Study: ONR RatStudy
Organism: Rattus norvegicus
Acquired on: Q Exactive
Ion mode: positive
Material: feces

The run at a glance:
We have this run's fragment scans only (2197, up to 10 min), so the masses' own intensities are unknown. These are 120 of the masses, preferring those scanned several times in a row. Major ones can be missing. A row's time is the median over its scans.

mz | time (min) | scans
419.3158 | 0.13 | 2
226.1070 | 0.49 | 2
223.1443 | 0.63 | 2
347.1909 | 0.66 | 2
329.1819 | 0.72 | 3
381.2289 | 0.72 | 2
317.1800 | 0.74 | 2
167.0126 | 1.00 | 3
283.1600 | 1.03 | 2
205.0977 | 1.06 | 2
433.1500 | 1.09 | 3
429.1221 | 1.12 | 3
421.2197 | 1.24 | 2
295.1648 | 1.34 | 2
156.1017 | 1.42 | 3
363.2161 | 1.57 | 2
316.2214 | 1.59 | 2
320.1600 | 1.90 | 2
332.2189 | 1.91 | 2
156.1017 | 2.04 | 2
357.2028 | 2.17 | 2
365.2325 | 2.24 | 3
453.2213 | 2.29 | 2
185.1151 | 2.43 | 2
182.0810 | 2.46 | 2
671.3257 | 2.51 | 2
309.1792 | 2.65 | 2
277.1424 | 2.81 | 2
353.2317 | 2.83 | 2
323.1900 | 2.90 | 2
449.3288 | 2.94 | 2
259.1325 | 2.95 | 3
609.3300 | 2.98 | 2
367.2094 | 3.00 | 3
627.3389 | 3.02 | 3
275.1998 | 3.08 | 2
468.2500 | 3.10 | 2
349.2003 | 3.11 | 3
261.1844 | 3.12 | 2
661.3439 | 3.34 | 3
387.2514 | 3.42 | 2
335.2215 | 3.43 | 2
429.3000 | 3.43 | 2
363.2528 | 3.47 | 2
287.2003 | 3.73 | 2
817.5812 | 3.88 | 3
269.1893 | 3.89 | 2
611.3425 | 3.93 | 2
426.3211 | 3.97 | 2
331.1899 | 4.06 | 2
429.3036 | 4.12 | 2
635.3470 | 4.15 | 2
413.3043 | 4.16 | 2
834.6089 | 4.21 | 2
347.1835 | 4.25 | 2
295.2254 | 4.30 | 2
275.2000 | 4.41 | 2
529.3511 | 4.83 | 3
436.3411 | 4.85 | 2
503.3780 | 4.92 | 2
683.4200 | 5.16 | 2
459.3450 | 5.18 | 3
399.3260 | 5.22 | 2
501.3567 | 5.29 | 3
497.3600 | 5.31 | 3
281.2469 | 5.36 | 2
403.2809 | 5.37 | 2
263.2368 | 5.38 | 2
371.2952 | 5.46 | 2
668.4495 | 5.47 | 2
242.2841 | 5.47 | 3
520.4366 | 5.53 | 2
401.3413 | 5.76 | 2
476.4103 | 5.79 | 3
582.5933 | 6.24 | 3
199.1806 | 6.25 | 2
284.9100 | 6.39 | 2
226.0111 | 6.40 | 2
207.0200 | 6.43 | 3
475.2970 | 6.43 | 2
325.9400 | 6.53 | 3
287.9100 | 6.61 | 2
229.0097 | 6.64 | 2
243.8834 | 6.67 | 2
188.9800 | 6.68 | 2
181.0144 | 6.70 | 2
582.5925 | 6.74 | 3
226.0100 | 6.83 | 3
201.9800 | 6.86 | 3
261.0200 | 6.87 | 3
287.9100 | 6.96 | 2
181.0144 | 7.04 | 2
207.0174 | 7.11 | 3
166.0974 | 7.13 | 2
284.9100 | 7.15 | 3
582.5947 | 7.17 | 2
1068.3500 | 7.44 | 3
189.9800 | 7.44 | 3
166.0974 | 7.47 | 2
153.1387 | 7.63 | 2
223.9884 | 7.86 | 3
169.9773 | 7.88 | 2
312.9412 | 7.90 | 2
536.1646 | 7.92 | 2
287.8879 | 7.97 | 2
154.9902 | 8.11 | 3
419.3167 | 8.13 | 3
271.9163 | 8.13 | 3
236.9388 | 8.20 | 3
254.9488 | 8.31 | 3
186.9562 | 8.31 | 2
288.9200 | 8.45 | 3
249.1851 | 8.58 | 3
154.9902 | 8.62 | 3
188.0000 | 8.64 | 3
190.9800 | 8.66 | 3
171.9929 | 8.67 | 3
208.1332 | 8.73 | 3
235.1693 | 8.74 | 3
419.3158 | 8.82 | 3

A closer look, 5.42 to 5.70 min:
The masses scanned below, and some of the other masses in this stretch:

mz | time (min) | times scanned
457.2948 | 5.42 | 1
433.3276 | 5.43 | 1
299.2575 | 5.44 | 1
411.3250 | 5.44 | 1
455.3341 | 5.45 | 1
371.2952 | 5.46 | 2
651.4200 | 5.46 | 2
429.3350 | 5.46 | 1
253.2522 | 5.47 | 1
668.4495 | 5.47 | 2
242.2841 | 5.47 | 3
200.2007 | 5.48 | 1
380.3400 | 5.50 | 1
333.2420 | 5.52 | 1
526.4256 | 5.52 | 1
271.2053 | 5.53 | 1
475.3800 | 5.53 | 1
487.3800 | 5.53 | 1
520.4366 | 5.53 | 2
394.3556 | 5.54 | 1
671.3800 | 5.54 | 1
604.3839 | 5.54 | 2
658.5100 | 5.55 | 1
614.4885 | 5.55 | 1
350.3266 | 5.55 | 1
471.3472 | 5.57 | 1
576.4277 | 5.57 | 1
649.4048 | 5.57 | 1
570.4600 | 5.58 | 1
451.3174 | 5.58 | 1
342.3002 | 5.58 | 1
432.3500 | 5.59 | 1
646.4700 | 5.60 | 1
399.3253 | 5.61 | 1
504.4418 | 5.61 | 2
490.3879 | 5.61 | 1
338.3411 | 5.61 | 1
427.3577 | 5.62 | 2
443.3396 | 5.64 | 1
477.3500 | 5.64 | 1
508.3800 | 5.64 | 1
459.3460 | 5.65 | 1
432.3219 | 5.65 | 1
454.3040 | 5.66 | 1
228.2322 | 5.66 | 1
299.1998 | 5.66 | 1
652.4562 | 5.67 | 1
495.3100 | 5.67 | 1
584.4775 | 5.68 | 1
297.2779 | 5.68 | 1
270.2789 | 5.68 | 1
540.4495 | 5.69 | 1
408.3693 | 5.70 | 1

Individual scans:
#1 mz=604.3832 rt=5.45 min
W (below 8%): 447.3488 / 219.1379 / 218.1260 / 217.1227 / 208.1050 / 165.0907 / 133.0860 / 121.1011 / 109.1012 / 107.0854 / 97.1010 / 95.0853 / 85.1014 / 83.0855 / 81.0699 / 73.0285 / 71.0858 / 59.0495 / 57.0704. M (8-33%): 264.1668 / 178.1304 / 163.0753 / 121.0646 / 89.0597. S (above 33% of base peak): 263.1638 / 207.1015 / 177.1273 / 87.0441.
[M+NH4]+ of C34H50O8, probably Cc1cc(CCC(=O)OCCOCCOCCOC(=O)CCc2cc(C)c(O)c(C(C)(C)C)c2)cc(C(C)(C)C)c1O.
Peak formulas, by exact mass: m/z 57.0704 C4H9+ (*C(C)(C)C); m/z 71.0858 C5H11+; m/z 85.1014 C6H13+; m/z 87.0441 C4H7O2+; m/z 121.0646 C8H9O+; m/z 163.0753 C10H11O2+; m/z 177.1273 C12H17O+ (*Cc1cc(C)c(O)c(C(C)(C)C)c1); m/z 207.1015 C12H15O3+; m/z 219.1379 C14H19O2+ (*C(=O)CCc1cc(C)c(O)c(C(C)(C)C)c1); m/z 263.1638 C16H23O3+ (*CCOC(=O)CCc1cc(C)c(O)c(C(C)(C)C)c1)
Candidates for C34H50O8 [M+NH4]+, with the chance of each: Cc1cc(CCC(=O)OCCOCCOCCOC(=O)CCc2cc(C)c(O)c(C(C)(C)C)c2)cc(C(C)(C)C)c1O, p=84%; other, p=16%

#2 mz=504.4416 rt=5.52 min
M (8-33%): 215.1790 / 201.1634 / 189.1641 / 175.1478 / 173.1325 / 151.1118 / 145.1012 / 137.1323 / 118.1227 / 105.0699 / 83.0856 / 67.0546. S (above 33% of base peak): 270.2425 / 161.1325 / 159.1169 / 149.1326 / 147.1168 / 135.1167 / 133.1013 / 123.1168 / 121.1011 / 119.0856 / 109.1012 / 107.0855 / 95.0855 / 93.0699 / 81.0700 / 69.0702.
The ion is C32H58NO3+.
Peak formulas, by exact mass: m/z 67.0546 C5H7+; m/z 69.0702 C5H9+; m/z 81.0700 C6H9+; m/z 83.0856 C6H11+; m/z 93.0699 C7H9+; m/z 95.0855 C7H11+; m/z 105.0699 C8H9+; m/z 107.0855 C8H11+; m/z 109.1012 C8H13+; m/z 119.0856 C9H11+; m/z 123.1168 C9H15+; m/z 135.1167 C10H15+; m/z 137.1323 C10H17+; m/z 145.1012 C11H13+; m/z 147.1168 C11H15+; m/z 149.1326 C11H17+; m/z 151.1118 C10H15O+; m/z 159.1169 C12H15+; m/z 161.1325 C12H17+; m/z 173.1325 C13H17+; m/z 175.1478 C13H19+; m/z 189.1641 C14H21+; m/z 201.1634 C15H21+; m/z 215.1790 C16H23+; m/z 270.2425 C16H32NO2+

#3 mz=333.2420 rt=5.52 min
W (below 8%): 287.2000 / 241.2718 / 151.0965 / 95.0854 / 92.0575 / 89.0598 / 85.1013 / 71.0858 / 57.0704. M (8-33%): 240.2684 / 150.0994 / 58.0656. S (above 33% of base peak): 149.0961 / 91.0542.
Best ion formula, uncertain: C19H34NaO3+. A better scan would help confirm this.
Peak formulas, by exact mass: m/z 57.0704 C4H9+; m/z 91.0542 C7H7+; m/z 149.0961 C10H13O+

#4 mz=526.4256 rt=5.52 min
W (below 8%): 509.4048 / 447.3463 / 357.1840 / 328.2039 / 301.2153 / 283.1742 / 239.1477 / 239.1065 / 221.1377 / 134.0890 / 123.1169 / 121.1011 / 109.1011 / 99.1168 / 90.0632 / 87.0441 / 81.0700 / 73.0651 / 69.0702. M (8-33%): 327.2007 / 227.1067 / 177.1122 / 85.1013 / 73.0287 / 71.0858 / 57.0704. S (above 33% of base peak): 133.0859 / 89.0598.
Best ion formula, uncertain: C32H57NNaO3+. This ion alone may not settle the call.
Peak formulas, by exact mass: m/z 57.0704 C4H9+; m/z 69.0702 C5H9+; m/z 71.0858 C5H11+; m/z 73.0287 C3H5O2+; m/z 85.1013 C6H13+; m/z 87.0441 C4H7O2+; m/z 109.1011 C8H13+

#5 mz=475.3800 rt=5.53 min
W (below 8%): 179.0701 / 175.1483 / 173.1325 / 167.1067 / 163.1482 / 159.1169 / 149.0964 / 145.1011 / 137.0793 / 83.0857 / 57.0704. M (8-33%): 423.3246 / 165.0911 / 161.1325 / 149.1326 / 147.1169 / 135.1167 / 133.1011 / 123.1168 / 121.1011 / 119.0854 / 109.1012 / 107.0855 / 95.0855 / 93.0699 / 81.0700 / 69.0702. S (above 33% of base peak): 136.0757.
C30H51O4+; most likely C30H50O4 as [M+H]+. No structure assigned.
Peak formulas, by exact mass: m/z 57.0704 C4H9+; m/z 69.0702 C5H9+; m/z 81.0700 C6H9+; m/z 83.0857 C6H11+; m/z 93.0699 C7H9+; m/z 95.0855 C7H11+; m/z 107.0855 C8H11+; m/z 109.1012 C8H13+; m/z 119.0854 C9H11+; m/z 123.1168 C9H15+; m/z 135.1167 C10H15+; m/z 145.1011 C11H13+; m/z 147.1169 C11H15+; m/z 149.0964 C10H13O+; m/z 149.1326 C11H17+; m/z 159.1169 C12H15+; m/z 161.1325 C12H17+; m/z 163.1482 C12H19+; m/z 165.0911 C10H13O2+; m/z 167.1067 C10H15O2+; m/z 173.1325 C13H17+; m/z 175.1483 C13H19+; m/z 179.0701 C10H11O3+; m/z 423.3246 C29H43O2+

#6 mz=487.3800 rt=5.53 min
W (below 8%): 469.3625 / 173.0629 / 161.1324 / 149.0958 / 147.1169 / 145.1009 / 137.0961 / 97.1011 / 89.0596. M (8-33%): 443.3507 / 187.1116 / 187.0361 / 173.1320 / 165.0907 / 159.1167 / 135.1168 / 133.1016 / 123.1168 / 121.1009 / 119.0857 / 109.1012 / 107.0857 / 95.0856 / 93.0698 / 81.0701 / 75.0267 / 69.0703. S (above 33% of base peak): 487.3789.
Best ion formula, uncertain: C31H51O4+. A better scan would help confirm this.
Peak formulas, by exact mass: m/z 69.0703 C5H9+; m/z 81.0701 C6H9+; m/z 93.0698 C7H9+; m/z 95.0856 C7H11+; m/z 97.1011 C7H13+; m/z 107.0857 C8H11+; m/z 109.1012 C8H13+; m/z 119.0857 C9H11+; m/z 123.1168 C9H15+; m/z 135.1168 C10H15+; m/z 137.0961 C9H13O+; m/z 145.1009 C11H13+; m/z 147.1169 C11H15+; m/z 149.0958 C10H13O+; m/z 159.1167 C12H15+; m/z 161.1324 C12H17+; m/z 165.0907 C10H13O2+; m/z 173.1320 C13H17+; m/z 187.1116 C13H15O+; m/z 443.3507 C29H47O3+ (loss of C2H4O); m/z 487.3789 C31H51O4+ (precursor)

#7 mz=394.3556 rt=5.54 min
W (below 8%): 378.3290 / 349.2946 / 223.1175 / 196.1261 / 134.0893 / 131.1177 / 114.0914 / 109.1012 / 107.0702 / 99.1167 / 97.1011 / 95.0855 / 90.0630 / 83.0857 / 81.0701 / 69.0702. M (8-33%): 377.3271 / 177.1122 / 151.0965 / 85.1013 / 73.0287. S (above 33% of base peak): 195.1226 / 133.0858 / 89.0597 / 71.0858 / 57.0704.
C21H48NO5+; most likely C21H44O5 as [M+NH4]+. No structure assigned.
Peak formulas, by exact mass: m/z 57.0704 C4H9+; m/z 71.0858 C5H11+; m/z 73.0287 C3H5O2+; m/z 85.1013 C6H13+; m/z 107.0702 C4H11O3+; m/z 151.0965 C6H15O4+; m/z 195.1226 C8H19O5+; m/z 349.2946 C19H41O5+ (loss of C2H7N); m/z 377.3271 C21H45O5+ (loss of NH3)

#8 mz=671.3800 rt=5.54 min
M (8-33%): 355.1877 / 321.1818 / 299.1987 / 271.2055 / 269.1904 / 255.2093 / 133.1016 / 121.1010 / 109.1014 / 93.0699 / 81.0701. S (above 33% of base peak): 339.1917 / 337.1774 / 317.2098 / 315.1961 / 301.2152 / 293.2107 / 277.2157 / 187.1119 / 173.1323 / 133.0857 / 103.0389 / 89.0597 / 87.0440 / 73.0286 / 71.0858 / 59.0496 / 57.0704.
Low-mass fragments fit 173.1323 C13H17+, 109.1014 C8H13+, 103.0389 C4H7O3+, 93.0699 C7H9+, 89.0597 C4H9O2+, 87.0440 C4H7O2+, 81.0701 C6H9+, 73.0286 C3H5O2+, 71.0858 C5H11+, 59.0496 C3H7O+, 57.0704 C4H9+. Often a marker: 89.0597 (polyethylene glycol unit); isomers are possible. No confident formula. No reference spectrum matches.

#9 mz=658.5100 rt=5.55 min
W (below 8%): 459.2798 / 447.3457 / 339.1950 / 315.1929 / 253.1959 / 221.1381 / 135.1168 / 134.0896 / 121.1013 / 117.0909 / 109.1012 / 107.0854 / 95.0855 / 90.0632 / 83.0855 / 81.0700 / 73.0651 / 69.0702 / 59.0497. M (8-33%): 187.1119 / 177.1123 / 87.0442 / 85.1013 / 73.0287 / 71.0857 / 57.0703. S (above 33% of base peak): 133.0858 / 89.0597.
C33H72NO11+; most likely C33H68O11 as [M+NH4]+. No structure assigned.
Peak formulas, by exact mass: m/z 57.0703 C4H9+; m/z 59.0497 C3H7O+; m/z 71.0857 C5H11+; m/z 73.0287 C3H5O2+; m/z 73.0651 C4H9O+; m/z 81.0700 C6H9+; m/z 85.1013 C6H13+; m/z 87.0442 C4H7O2+; m/z 89.0597 C4H9O2+; m/z 95.0855 C7H11+; m/z 107.0854 C8H11+; m/z 109.1012 C8H13+; m/z 117.0909 C6H13O2+; m/z 177.1123 C8H17O4+; m/z 187.1119 C13H15O+; m/z 221.1381 C10H21O5+; m/z 459.2798 C20H43O11+
Candidates for C33H68O11 [M+NH4]+, with the chance of each: C13-Alcohol-10-ethoxylate, CCCCCCCCCCCCCOCCOCCOCCOCCOCCOCCOCCOCCOCCOCCO, p=22%; CCCCCCCCCCCC(C)OCCOCCOCCOCCOCCOCCOCCOCCOCCOCCO, p=20%; CC(C)CCCCCCCCCCOCCOCCOCCOCCOCCOCCOCCOCCOCCOCCO, p=5%; other, p=53%

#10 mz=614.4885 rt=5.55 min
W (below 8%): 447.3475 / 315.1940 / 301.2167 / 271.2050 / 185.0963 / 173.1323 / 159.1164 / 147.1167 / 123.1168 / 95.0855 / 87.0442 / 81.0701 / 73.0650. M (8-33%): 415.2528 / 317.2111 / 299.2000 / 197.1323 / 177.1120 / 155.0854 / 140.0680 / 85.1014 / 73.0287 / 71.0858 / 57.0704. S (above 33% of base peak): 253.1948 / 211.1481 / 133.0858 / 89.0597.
Low-mass fragments fit 173.1323 C13H17+, 159.1164 C12H15+, 155.0854 C12H11+, 89.0597 C4H9O2+, 87.0442 C4H7O2+, 85.1014 C6H13+, 73.0287 C3H5O2+, 71.0858 C5H11+, 57.0704 C4H9+. Often a marker: 89.0597 (polyethylene glycol unit); isomers are possible. No confident formula. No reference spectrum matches.

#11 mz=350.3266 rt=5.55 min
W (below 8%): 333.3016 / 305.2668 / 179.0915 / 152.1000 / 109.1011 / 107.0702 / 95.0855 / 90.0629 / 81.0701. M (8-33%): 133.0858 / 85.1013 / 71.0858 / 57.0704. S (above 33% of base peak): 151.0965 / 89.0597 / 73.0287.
[M+NH4]+ of C19H40O4; a weak lead is 2-[2-(2-tridecoxyethoxy)ethoxy]ethanol, CCCCCCCCCCCCCOCCOCCOCCO or something close to it.
Peak formulas, by exact mass: m/z 57.0704 C4H9+; m/z 71.0858 C5H11+; m/z 73.0287 C3H5O2+; m/z 85.1013 C6H13+; m/z 107.0702 C4H11O3+; m/z 151.0965 C6H15O4+; m/z 333.3016 C19H41O4+ (loss of NH3)

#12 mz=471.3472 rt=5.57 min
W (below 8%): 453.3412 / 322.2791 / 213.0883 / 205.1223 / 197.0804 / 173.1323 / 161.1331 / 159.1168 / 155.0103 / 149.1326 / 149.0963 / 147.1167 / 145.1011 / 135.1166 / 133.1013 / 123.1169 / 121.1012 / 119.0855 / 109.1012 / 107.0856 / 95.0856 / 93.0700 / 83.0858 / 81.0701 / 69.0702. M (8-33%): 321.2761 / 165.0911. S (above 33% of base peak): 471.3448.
The ion is C30H47O4+.
Peak formulas, by exact mass: m/z 69.0702 C5H9+; m/z 81.0701 C6H9+; m/z 83.0858 C6H11+; m/z 93.0700 C7H9+; m/z 95.0856 C7H11+; m/z 107.0856 C8H11+; m/z 109.1012 C8H13+; m/z 119.0855 C9H11+; m/z 123.1169 C9H15+; m/z 135.1166 C10H15+; m/z 145.1011 C11H13+; m/z 147.1167 C11H15+; m/z 149.0963 C10H13O+; m/z 149.1326 C11H17+; m/z 159.1168 C12H15+; m/z 161.1331 C12H17+; m/z 165.0911 C10H13O2+; m/z 173.1323 C13H17+; m/z 197.0804 C10H13O4+; m/z 205.1223 C13H17O2+; m/z 471.3448 C30H47O4+ (precursor)

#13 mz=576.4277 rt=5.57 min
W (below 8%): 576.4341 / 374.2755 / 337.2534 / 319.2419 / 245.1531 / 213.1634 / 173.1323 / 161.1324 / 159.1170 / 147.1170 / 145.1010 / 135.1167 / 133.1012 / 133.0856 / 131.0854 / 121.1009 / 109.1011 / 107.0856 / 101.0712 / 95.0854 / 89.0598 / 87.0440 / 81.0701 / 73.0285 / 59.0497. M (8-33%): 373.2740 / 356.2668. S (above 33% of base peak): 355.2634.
Low-mass fragments fit 159.1170 C12H15+, 145.1010 C11H13+, 101.0712 C4H9N2O+, 89.0598 C4H9O2+, 73.0285 C3H5O2+. No confident formula. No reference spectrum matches.

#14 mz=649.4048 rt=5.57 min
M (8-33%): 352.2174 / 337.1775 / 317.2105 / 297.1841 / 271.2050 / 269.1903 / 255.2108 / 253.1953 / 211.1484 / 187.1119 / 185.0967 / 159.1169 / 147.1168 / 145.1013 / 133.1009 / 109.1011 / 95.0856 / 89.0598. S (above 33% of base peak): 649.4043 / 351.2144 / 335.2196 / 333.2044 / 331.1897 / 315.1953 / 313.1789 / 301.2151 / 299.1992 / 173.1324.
Low-mass fragments fit 173.1324 C13H17+, 159.1169 C12H15+, 147.1168 C11H15+, 145.1013 C11H13+, 109.1011 C8H13+, 95.0856 C7H11+, 89.0598 C4H9O2+. Often a marker: 89.0598 (polyethylene glycol unit); isomers are possible. Ranked ion formulas (unconfirmed): C35H57N2O9+ 0.09. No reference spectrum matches.

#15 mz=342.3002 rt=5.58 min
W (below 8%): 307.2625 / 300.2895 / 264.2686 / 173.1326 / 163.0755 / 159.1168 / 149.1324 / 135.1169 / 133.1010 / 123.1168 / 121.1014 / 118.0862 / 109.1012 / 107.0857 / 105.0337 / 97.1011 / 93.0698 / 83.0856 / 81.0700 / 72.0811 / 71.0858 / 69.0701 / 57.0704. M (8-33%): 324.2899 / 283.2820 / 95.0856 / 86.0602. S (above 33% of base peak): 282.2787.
C20H40NO3+; most likely C20H39NO3 as [M+H]+. No structure assigned.
Peak formulas, by exact mass: m/z 57.0704 C4H9+; m/z 69.0701 C5H9+; m/z 72.0811 C4H10N+; m/z 81.0700 C6H9+; m/z 83.0856 C6H11+; m/z 86.0602 C4H8NO+; m/z 95.0856 C7H11+; m/z 105.0337 C7H5O+; m/z 107.0857 C8H11+; m/z 109.1012 C8H13+; m/z 123.1168 C9H15+; m/z 173.1326 C13H17+; m/z 282.2787 C18H36NO+ (loss of C2H4O2); m/z 324.2899 C20H38NO2+ (loss of H2O)

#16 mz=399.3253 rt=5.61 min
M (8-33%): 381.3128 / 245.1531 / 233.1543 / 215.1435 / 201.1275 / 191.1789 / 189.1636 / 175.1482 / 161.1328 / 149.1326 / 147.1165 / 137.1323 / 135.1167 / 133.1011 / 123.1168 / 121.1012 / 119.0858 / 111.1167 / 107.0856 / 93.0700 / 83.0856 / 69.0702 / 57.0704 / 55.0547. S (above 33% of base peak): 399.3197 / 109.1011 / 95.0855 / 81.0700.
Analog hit: 24(S)-hydroxycholesterol | CC(C)C(O)CCC(C)C1CCC2C3CC=C4CC(O)CCC4(C)C3CCC12C | [M+H-H2O]+ | delta +13.9793 | +O -H2. 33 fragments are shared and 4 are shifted. That gives C27H43O2+. Likely change: CH2 oxidized to a carbonyl. The formula is firmer than the structure.
Peak formulas, by exact mass: m/z 55.0547 C4H7+; m/z 57.0704 C4H9+; m/z 69.0702 C5H9+; m/z 81.0700 C6H9+; m/z 83.0856 C6H11+; m/z 93.0700 C7H9+; m/z 95.0855 C7H11+; m/z 107.0856 C8H11+; m/z 109.1011 C8H13+; m/z 111.1167 C8H15+; m/z 119.0858 C9H11+; m/z 123.1168 C9H15+; m/z 135.1167 C10H15+; m/z 137.1323 C10H17+; m/z 147.1165 C11H15+; m/z 149.1326 C11H17+; m/z 161.1328 C12H17+; m/z 175.1482 C13H19+; m/z 189.1636 C14H21+; m/z 191.1789 C14H23+; m/z 201.1275 C14H17O+; m/z 215.1435 C15H19O+; m/z 381.3128 C27H41O+ (loss of H2O)

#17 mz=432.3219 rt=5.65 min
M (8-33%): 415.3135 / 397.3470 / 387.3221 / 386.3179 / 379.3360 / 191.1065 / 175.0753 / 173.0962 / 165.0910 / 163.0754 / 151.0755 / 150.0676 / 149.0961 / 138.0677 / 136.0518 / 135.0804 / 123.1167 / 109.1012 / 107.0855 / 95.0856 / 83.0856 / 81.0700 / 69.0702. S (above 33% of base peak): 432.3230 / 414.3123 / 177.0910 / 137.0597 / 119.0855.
Ion C25H42N3O3+; neutral C25H41N3O3, RDBE 7; structure open.
Peak formulas, by exact mass: m/z 69.0702 C5H9+; m/z 81.0700 C6H9+; m/z 83.0856 C6H11+; m/z 95.0856 C7H11+; m/z 107.0855 C8H11+; m/z 109.1012 C8H13+; m/z 119.0855 C9H11+; m/z 123.1167 C9H15+; m/z 135.0804 C9H11O+; m/z 136.0518 C8H8O2+•; m/z 137.0597 C8H9O2+; m/z 138.0677 C8H10O2+•; m/z 149.0961 C10H13O+; m/z 150.0676 C9H10O2+•; m/z 151.0755 C9H11O2+; m/z 163.0754 C10H11O2+; m/z 165.0910 C10H13O2+; m/z 173.0962 C12H13O+; m/z 175.0753 C11H11O2+; m/z 177.0910 C11H13O2+; m/z 191.1065 C12H15O2+; m/z 386.3179 C24H40N3O+ (loss of CH2O2); m/z 414.3123 C25H40N3O2+ (loss of H2O); m/z 432.3230 C25H42N3O3+ (precursor)

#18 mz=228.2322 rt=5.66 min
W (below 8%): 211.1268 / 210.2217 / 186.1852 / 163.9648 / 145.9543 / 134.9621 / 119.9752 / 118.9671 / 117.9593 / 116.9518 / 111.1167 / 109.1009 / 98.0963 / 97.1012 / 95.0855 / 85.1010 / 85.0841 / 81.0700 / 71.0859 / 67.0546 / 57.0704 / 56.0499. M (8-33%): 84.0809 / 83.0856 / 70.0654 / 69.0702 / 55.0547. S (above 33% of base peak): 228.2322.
The ion is C14H30NO+.
Peak formulas, by exact mass: m/z 55.0547 C4H7+; m/z 56.0499 C3H6N+; m/z 57.0704 C4H9+; m/z 67.0546 C5H7+; m/z 69.0702 C5H9+; m/z 70.0654 C4H8N+; m/z 71.0859 C5H11+; m/z 81.0700 C6H9+; m/z 83.0856 C6H11+; m/z 84.0809 C5H10N+; m/z 85.1010 C6H13+; m/z 95.0855 C7H11+; m/z 97.1012 C7H13+; m/z 98.0963 C6H12N+; m/z 109.1009 C8H13+; m/z 111.1167 C8H15+; m/z 186.1852 C11H24NO+ (loss of C3H6); m/z 210.2217 C14H28N+ (loss of H2O); m/z 228.2322 C14H30NO+ (precursor)

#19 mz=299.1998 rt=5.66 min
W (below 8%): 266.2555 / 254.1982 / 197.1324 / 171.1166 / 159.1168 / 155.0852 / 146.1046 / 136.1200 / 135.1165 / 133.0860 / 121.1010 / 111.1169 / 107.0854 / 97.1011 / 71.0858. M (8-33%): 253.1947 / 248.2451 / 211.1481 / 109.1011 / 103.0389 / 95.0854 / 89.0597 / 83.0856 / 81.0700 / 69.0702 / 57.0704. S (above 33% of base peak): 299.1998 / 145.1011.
Best ion formula, uncertain: C20H27O2+.
Peak formulas, by exact mass: m/z 57.0704 C4H9+; m/z 69.0702 C5H9+; m/z 71.0858 C5H11+; m/z 81.0700 C6H9+; m/z 83.0856 C6H11+; m/z 95.0854 C7H11+; m/z 97.1011 C7H13+; m/z 107.0854 C8H11+; m/z 109.1011 C8H13+; m/z 111.1169 C8H15+; m/z 135.1165 C10H15+; m/z 145.1011 C11H13+; m/z 155.0852 C12H11+; m/z 159.1168 C12H15+; m/z 171.1166 C13H15+; m/z 197.1324 C15H17+; m/z 211.1481 C16H19+ (loss of C4H8O2); m/z 253.1947 C19H25+ (loss of CH2O2); m/z 299.1998 C20H27O2+ (precursor)

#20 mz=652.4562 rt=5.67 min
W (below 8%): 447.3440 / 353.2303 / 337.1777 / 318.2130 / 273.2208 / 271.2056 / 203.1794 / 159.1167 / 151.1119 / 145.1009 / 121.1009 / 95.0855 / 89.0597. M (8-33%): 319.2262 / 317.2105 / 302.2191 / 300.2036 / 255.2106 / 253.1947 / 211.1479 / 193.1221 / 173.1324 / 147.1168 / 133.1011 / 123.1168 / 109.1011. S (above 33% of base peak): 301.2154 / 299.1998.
C40H62NO6+; most likely C40H58O6 as [M+NH4]+. No structure assigned.
Peak formulas, by exact mass: m/z 95.0855 C7H11+; m/z 109.1011 C8H13+; m/z 123.1168 C9H15+; m/z 145.1009 C11H13+; m/z 147.1168 C11H15+; m/z 151.1119 C10H15O+; m/z 159.1167 C12H15+; m/z 173.1324 C13H17+; m/z 193.1221 C12H17O2+; m/z 203.1794 C15H23+; m/z 211.1479 C16H19+; m/z 253.1947 C19H25+; m/z 255.2106 C19H27+; m/z 271.2056 C19H27O+; m/z 273.2208 C19H29O+; m/z 299.1998 C20H27O2+; m/z 301.2154 C20H29O2+; m/z 317.2105 C20H29O3+; m/z 319.2262 C20H31O3+; m/z 337.1777 C22H25O3+; m/z 353.2303 C20H33O5+; m/z 447.3440 C28H47O4+

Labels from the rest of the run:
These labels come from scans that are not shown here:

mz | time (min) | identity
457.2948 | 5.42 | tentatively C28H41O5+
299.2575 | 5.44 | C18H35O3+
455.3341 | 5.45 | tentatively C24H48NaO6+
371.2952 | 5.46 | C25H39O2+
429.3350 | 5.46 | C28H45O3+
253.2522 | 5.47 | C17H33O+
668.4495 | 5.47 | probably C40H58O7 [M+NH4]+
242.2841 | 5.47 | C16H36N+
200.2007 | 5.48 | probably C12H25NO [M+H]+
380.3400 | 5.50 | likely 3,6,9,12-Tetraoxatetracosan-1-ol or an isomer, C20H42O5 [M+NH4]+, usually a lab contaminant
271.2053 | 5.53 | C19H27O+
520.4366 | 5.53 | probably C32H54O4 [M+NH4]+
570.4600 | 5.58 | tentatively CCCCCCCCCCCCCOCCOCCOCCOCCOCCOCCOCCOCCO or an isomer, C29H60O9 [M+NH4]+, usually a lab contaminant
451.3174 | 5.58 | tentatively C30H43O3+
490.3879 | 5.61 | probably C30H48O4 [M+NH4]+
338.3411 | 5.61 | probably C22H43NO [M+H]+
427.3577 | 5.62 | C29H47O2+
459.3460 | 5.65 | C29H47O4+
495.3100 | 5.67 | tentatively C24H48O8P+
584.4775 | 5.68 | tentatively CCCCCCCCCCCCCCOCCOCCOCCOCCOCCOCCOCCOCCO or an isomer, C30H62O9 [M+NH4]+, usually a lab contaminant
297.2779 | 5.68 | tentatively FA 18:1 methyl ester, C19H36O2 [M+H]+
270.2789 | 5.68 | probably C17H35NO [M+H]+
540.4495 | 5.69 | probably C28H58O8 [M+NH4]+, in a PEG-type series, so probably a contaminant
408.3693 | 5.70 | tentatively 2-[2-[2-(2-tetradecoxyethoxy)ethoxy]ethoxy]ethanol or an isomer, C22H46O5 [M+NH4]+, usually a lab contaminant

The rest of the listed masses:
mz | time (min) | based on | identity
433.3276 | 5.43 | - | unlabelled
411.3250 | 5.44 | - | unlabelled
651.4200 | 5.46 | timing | probably [M+H]+ of the molecule that gives 668.4495 (C40H58O7)
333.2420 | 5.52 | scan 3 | tentatively C19H34NaO3+
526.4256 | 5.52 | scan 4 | tentatively C32H57NNaO3+
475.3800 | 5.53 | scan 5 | probably C30H50O4 [M+H]+
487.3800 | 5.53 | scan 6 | tentatively C31H51O4+
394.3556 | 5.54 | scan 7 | probably C21H44O5 [M+NH4]+
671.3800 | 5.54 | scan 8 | unlabelled
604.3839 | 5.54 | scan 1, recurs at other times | likely Cc1cc(CCC(=O)OCCOCCOCCOC(=O)CCc2cc(C)c(O)c(C(C)(C)C)c2)cc(C(C)(C)C)c1O, C34H50O8 [M+NH4]+, usually a lab contaminant (perhaps background, or a peak's tail)
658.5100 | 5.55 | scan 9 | probably C33H68O11 [M+NH4]+
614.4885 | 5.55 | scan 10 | unlabelled
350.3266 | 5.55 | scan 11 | tentatively 2-[2-(2-tridecoxyethoxy)ethoxy]ethanol or an isomer, C19H40O4 [M+NH4]+, usually a lab contaminant
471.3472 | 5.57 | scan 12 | C30H47O4+
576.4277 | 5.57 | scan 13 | unlabelled
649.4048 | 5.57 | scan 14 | unlabelled
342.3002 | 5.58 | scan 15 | probably C20H39NO3 [M+H]+
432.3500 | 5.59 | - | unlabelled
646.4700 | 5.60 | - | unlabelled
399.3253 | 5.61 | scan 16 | C27H43O2+
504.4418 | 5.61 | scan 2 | C32H58NO3+
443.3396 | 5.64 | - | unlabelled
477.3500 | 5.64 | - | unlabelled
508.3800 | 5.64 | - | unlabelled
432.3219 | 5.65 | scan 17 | C25H42N3O3+
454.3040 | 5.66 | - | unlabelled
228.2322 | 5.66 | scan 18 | C14H30NO+
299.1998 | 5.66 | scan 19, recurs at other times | tentatively C20H27O2+ (perhaps background, or a peak's tail)
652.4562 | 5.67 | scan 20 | probably C40H58O6 [M+NH4]+

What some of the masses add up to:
- At 5.47 min, 2 masses probably come from one molecule, C40H58O7: 668.4495 [M+NH4]+ and 651.4200 [M+H]+.